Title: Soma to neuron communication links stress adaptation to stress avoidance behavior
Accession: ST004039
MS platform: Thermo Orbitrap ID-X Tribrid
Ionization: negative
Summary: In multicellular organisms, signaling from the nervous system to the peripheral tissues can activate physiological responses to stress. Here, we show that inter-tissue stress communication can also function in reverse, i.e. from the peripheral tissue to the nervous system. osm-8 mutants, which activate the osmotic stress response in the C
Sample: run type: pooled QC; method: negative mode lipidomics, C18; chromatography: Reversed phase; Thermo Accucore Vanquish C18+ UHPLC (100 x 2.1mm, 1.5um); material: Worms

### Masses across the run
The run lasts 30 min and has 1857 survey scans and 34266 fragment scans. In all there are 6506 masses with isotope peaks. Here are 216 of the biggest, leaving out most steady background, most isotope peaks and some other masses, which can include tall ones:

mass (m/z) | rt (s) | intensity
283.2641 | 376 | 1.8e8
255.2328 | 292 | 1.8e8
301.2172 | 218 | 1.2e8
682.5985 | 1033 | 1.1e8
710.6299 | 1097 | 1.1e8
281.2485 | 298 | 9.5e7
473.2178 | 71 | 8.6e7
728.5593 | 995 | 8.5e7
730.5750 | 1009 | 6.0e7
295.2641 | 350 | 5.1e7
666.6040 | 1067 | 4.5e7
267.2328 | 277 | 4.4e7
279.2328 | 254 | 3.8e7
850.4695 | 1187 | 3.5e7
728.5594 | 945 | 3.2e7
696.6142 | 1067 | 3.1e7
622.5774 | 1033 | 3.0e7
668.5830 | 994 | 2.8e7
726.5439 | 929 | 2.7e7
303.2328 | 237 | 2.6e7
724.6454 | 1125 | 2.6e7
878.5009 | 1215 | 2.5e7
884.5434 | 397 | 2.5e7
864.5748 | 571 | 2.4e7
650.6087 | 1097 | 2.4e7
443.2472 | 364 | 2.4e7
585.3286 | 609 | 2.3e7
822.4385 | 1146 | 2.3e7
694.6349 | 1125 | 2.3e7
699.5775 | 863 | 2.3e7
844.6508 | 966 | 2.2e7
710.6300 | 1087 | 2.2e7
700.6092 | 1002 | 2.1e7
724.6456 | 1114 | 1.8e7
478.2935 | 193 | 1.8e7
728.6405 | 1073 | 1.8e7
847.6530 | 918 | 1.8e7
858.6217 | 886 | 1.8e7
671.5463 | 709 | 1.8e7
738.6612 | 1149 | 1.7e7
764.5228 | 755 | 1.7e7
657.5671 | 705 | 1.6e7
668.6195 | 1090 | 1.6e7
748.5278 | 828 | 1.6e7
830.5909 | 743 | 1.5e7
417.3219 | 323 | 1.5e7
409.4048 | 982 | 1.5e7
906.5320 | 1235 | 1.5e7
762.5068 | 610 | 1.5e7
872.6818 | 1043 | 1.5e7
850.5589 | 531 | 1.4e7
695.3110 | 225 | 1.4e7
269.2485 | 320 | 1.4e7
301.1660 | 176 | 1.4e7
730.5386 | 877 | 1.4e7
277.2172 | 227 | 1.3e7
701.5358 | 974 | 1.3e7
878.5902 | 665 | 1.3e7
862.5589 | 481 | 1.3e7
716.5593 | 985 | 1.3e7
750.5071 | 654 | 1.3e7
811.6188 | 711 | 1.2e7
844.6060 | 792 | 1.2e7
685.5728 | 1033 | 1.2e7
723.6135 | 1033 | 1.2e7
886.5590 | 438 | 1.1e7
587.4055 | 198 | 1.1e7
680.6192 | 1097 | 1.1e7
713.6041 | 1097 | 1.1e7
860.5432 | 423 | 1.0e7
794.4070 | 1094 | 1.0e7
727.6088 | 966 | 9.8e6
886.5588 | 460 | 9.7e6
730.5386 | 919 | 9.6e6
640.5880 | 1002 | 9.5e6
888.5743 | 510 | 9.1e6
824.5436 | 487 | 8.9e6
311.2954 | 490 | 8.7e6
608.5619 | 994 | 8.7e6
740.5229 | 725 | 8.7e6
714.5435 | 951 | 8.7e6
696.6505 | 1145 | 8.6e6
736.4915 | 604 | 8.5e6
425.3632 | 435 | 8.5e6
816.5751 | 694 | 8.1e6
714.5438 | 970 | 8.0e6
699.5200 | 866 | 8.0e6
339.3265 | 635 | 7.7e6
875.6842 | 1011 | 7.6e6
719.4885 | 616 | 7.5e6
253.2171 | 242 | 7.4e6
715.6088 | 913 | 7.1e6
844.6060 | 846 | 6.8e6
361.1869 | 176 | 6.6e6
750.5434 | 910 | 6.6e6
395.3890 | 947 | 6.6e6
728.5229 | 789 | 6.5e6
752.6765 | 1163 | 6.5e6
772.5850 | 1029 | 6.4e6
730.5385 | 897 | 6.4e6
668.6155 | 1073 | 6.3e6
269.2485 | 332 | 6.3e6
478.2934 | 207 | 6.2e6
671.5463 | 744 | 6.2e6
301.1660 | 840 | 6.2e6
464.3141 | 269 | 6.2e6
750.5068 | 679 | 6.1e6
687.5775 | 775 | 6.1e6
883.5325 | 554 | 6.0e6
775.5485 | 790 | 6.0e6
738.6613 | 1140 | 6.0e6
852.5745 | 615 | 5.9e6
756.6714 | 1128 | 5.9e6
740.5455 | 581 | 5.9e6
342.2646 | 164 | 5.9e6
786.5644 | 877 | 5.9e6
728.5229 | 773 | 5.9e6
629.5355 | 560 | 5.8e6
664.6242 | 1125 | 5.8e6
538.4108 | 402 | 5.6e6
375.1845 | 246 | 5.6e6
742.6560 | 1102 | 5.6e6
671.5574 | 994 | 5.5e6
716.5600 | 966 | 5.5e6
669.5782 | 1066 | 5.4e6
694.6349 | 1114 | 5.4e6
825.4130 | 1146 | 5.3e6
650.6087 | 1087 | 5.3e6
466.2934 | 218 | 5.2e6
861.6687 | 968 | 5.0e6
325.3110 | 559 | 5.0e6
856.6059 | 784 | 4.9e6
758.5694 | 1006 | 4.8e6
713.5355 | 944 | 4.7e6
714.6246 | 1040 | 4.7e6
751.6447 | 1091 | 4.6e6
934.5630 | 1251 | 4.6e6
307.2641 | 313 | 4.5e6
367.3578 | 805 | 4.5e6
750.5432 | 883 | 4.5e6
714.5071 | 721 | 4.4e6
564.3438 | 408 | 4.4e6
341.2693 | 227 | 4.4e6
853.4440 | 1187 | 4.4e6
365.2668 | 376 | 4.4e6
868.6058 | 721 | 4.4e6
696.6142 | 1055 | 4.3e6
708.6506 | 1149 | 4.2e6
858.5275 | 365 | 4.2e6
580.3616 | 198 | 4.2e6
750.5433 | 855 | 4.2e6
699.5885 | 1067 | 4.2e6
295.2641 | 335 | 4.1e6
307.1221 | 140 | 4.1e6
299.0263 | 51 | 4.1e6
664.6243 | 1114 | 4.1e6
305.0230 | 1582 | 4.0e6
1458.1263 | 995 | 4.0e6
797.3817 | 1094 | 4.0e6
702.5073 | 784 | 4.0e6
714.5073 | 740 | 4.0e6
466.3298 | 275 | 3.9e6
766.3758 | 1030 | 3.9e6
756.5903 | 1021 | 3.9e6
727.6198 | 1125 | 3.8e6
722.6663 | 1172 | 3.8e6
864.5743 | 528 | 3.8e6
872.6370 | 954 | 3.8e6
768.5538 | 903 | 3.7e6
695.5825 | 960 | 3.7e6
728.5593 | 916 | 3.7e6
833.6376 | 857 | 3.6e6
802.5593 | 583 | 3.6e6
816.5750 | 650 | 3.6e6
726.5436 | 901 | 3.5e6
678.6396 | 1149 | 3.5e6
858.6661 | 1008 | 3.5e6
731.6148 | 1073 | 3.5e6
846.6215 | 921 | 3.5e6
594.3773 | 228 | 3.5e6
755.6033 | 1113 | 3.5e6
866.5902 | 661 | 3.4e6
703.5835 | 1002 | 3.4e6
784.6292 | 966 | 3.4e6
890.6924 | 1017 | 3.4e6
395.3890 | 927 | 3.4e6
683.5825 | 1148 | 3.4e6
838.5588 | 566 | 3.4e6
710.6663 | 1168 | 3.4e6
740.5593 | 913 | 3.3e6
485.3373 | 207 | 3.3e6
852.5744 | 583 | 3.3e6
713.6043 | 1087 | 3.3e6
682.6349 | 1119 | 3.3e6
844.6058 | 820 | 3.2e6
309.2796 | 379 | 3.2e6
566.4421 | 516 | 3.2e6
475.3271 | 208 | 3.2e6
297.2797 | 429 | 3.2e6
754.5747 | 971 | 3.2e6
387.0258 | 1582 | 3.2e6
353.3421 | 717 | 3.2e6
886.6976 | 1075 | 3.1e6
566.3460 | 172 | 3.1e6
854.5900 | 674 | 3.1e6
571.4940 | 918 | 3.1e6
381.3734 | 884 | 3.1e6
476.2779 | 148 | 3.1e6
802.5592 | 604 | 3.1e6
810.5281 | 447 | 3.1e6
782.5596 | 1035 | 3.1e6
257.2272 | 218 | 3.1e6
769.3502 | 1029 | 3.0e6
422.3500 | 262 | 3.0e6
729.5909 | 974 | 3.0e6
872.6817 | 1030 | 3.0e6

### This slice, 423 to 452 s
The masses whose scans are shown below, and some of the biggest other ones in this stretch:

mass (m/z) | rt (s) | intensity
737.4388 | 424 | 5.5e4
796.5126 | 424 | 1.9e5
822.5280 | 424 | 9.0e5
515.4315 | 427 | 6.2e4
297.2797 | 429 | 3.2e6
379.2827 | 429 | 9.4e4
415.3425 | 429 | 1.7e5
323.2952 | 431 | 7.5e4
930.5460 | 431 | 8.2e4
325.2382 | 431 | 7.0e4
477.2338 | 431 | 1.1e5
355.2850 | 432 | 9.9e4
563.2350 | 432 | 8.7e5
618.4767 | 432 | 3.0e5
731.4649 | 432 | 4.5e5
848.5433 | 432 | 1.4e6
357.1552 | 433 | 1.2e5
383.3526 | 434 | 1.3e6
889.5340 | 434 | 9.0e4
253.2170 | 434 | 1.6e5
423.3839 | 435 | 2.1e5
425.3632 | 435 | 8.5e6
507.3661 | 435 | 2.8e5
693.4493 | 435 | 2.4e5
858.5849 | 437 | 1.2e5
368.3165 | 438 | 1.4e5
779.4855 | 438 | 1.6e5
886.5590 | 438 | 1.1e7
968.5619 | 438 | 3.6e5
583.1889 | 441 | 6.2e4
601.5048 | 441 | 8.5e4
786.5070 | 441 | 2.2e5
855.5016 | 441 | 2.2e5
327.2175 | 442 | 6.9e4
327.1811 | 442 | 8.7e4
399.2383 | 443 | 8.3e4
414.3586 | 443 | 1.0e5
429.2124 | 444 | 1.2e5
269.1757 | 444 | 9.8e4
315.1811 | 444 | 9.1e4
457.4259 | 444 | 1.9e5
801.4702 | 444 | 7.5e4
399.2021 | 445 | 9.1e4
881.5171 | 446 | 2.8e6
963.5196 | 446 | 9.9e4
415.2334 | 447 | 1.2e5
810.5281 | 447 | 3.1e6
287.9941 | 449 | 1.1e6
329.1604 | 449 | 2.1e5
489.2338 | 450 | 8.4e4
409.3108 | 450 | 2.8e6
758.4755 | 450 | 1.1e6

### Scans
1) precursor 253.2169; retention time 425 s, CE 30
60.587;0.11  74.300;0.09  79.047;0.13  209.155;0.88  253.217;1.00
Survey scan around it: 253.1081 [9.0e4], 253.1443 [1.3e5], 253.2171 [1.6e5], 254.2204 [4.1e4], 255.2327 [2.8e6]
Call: C16H29O2-; most likely C16H30O2 as [M-H]-. No structure assigned. This scan alone may not settle the call. Estimated probability 0.71. The spectrum may be mixed.
Peak assignments: 209.155 C13H21O2- (C3H8 lost); 253.217 C16H29O2- precursor

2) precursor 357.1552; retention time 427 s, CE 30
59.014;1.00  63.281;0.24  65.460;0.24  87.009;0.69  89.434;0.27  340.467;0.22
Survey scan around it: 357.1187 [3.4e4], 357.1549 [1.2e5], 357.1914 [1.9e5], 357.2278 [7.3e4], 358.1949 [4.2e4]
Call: Ion formula C17H25O8-; adduct and structure open. Estimated probability 0.97. The spectrum may be mixed.
Peak assignments: 59.014 C2H3O2-; 87.009 C3H3O3-

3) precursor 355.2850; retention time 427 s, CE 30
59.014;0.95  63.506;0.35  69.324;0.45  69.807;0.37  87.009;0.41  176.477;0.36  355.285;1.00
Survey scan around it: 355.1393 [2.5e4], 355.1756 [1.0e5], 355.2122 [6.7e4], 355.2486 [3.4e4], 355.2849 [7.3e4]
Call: Ion formula C21H39O4-; adduct and structure open. The spectrum may be mixed.

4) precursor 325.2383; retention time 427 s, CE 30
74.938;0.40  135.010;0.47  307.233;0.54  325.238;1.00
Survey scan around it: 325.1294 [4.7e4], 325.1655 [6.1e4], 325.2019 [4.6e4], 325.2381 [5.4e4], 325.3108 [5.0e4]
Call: Ion formula C19H33O4-; adduct and structure open. This scan alone may not settle the call. The spectrum may be mixed.

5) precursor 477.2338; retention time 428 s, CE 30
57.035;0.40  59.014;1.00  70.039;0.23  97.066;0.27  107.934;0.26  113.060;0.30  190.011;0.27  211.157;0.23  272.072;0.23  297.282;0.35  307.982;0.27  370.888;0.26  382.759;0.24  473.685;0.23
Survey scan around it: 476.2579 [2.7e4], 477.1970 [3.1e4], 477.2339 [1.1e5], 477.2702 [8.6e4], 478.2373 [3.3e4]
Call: Ion formula C22H37O11-; adduct and structure open. This scan alone may not settle the call. The spectrum may be mixed.

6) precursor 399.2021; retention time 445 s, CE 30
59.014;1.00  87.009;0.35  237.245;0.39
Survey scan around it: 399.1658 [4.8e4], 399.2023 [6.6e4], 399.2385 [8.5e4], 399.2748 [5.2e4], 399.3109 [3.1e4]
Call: Ion formula probably C20H31O8-. Estimated probability 0.90. The spectrum may be mixed.
Peak assignments: 59.014 C2H3O2-; 87.009 C3H3O3-

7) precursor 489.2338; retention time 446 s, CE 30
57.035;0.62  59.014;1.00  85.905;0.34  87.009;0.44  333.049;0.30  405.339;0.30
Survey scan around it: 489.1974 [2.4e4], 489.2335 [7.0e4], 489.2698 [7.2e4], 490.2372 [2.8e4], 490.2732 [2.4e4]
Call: Ion formula probably C23H37O11-. This scan alone may not settle the call. Estimated probability 0.88. The spectrum may be mixed.
Peak assignments: 57.035 C3H5O-; 59.014 C2H3O2-; 87.009 C3H3O3-

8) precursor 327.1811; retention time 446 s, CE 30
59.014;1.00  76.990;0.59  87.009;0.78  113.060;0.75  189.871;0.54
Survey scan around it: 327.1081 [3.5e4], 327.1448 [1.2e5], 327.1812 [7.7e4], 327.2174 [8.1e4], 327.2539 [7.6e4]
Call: Ion formula probably C17H27O6-. Estimated probability 0.89. The spectrum may be mixed.
Peak assignments: 59.014 C2H3O2-; 87.009 C3H3O3-; 113.060 C6H9O2-

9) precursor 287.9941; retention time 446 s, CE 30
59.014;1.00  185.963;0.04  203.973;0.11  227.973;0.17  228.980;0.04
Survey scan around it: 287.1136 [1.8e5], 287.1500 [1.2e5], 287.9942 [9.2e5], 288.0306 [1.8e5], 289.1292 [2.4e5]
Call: Ranked ion formulas (unconfirmed): C8H8N3O5P2-, score 0.67. The first would be C8H9N3O5P2 as [M-H]-. Under C8H8N3O5P2-: assigned ions: 227.973 C6H4N3O3P2-, 203.973 C4H4N3O3P2-, 59.014 C2H3O2-. Losses from the precursor: C2H4O2 to 227.973.

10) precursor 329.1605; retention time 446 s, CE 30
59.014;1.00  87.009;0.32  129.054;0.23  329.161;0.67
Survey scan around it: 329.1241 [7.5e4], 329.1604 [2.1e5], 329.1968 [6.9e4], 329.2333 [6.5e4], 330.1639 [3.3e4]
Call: Ion formula probably C16H25O7-. Estimated probability 0.72. The spectrum may be mixed.
Peak assignments: 59.014 C2H3O2-; 87.009 C3H3O3-; 329.161 C16H25O7- precursor

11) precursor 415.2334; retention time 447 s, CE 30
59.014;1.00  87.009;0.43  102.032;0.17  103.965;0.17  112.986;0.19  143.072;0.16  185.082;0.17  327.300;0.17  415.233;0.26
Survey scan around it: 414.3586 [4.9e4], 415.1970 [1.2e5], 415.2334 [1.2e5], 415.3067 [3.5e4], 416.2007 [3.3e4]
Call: Ion formula probably C21H35O8-. Estimated probability 0.65. The spectrum may be mixed.
Peak assignments: 59.014 C2H3O2-; 87.009 C3H3O3-; 143.072 C7H11O3-; 185.082 C9H13O4-; 415.233 C21H35O8- precursor

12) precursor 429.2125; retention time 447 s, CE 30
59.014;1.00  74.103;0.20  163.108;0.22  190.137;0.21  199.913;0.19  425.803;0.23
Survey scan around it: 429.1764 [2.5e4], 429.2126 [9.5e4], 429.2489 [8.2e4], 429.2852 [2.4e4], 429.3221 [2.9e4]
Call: Ion formula probably C21H33O9-. This scan alone may not settle the call. The spectrum may be mixed.

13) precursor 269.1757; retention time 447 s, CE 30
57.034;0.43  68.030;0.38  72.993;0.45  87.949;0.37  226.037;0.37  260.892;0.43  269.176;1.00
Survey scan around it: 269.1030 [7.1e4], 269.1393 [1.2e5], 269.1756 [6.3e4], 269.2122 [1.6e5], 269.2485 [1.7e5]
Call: Ion formula probably C15H25O4-. The spectrum may be mixed.

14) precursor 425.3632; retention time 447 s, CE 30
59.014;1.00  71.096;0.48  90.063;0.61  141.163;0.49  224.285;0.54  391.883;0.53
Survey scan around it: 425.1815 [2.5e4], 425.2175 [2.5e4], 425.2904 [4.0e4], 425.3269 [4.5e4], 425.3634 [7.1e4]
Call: Ion formula C26H49O4-; adduct and structure open. This scan alone may not settle the call. Much of the strong signal is not assigned to this ion. The spectrum may be mixed.

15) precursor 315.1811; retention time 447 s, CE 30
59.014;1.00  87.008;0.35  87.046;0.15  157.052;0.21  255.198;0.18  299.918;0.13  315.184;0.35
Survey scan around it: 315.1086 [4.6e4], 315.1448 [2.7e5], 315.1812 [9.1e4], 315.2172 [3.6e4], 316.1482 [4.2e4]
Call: Ion formula C16H27O6-; adduct and structure open. This scan alone may not settle the call. Estimated probability 0.97. The spectrum may be mixed.
Peak assignments: 59.014 C2H3O2-; 87.008 C3H3O3-; 87.046 C4H7O2-; 315.184 C16H27O6- precursor

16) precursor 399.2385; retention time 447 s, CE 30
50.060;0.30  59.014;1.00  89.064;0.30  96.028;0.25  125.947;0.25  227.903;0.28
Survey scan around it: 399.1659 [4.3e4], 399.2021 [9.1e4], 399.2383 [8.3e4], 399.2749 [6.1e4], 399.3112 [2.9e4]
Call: Ion formula C21H35O7-; adduct and structure open. This scan alone may not settle the call. Much of the strong signal is not assigned to this ion. The spectrum may be mixed.

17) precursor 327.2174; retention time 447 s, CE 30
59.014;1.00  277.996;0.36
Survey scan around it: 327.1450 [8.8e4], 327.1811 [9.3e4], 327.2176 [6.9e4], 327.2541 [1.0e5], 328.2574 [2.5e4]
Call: Ion formula probably C18H31O5-. This scan alone may not settle the call. Estimated probability 0.83. The spectrum may be mixed.
Peak assignments: 59.014 C2H3O2-

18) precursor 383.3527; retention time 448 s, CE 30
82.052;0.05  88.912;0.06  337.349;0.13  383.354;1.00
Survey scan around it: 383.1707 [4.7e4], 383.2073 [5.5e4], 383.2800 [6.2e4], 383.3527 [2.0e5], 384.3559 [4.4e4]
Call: Ion formula C24H47O3-; adduct and structure open. The spectrum may be mixed.

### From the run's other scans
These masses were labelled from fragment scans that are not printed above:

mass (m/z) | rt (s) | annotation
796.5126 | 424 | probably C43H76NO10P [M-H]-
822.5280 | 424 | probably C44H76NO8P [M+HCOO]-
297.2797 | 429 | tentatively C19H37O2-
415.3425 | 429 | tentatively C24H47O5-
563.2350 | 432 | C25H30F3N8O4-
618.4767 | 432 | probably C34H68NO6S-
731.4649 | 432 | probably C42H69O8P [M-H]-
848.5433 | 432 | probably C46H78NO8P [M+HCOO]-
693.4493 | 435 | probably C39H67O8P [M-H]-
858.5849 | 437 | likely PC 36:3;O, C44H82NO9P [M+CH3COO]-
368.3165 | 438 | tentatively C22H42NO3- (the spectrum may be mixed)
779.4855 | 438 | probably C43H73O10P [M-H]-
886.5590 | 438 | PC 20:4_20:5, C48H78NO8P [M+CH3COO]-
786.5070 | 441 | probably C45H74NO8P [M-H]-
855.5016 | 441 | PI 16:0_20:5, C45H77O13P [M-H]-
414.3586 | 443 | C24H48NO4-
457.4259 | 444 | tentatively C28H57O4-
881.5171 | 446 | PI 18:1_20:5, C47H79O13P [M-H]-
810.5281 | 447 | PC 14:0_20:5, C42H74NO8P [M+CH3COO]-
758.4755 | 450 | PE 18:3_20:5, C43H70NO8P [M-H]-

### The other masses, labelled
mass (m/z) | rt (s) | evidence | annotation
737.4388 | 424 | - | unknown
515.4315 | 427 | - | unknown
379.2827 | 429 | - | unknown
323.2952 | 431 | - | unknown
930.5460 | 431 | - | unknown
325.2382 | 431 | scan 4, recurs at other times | probably C19H33O4- (the spectrum may be mixed) (perhaps background, or a peak's tail)
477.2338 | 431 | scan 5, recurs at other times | probably C22H37O11- (the spectrum may be mixed) (perhaps background, or a peak's tail)
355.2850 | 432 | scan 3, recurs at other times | probably C21H39O4- (the spectrum may be mixed) (perhaps background, or a peak's tail)
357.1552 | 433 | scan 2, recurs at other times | C17H25O8- (the spectrum may be mixed) (perhaps background, or a peak's tail)
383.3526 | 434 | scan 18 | probably C24H47O3- (the spectrum may be mixed)
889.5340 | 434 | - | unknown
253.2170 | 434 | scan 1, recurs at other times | probably C16H30O2 [M-H]- (the spectrum may be mixed) (perhaps background, or a peak's tail)
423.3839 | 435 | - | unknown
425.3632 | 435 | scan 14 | probably C26H49O4- (the spectrum may be mixed)
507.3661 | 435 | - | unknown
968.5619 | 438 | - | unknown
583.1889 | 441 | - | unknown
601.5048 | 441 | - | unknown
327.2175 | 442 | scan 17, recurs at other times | tentatively C18H31O5- (the spectrum may be mixed) (perhaps background, or a peak's tail)
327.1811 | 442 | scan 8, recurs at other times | tentatively C17H27O6- (the spectrum may be mixed) (perhaps background, or a peak's tail)
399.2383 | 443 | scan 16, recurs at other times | probably C21H35O7- (the spectrum may be mixed) (perhaps background, or a peak's tail)
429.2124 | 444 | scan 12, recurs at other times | tentatively C21H33O9- (the spectrum may be mixed) (perhaps background, or a peak's tail)
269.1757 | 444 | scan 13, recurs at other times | tentatively C15H25O4- (the spectrum may be mixed) (perhaps background, or a peak's tail)
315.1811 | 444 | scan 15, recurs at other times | probably C16H27O6- (the spectrum may be mixed) (perhaps background, or a peak's tail)
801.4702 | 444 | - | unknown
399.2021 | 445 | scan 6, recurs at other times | tentatively C20H31O8- (the spectrum may be mixed) (perhaps background, or a peak's tail)
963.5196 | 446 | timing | probably [M-H+CH3COONa]- of the molecule that gives 881.5171 (PI 18:1_20:5)
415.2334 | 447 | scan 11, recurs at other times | tentatively C21H35O8- (the spectrum may be mixed) (perhaps background, or a peak's tail)
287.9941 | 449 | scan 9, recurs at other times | unknown (perhaps background, or a peak's tail)
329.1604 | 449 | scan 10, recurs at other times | tentatively C16H25O7- (the spectrum may be mixed) (perhaps background, or a peak's tail)
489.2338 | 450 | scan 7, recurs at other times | tentatively C23H37O11- (the spectrum may be mixed) (perhaps background, or a peak's tail)
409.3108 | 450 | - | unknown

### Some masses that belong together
- At 446 s, 2 masses probably come from one molecule, PI 18:1_20:5 (C47H79O13P): 881.5171 [M-H]- and 963.5196 [M-H+CH3COONa]-.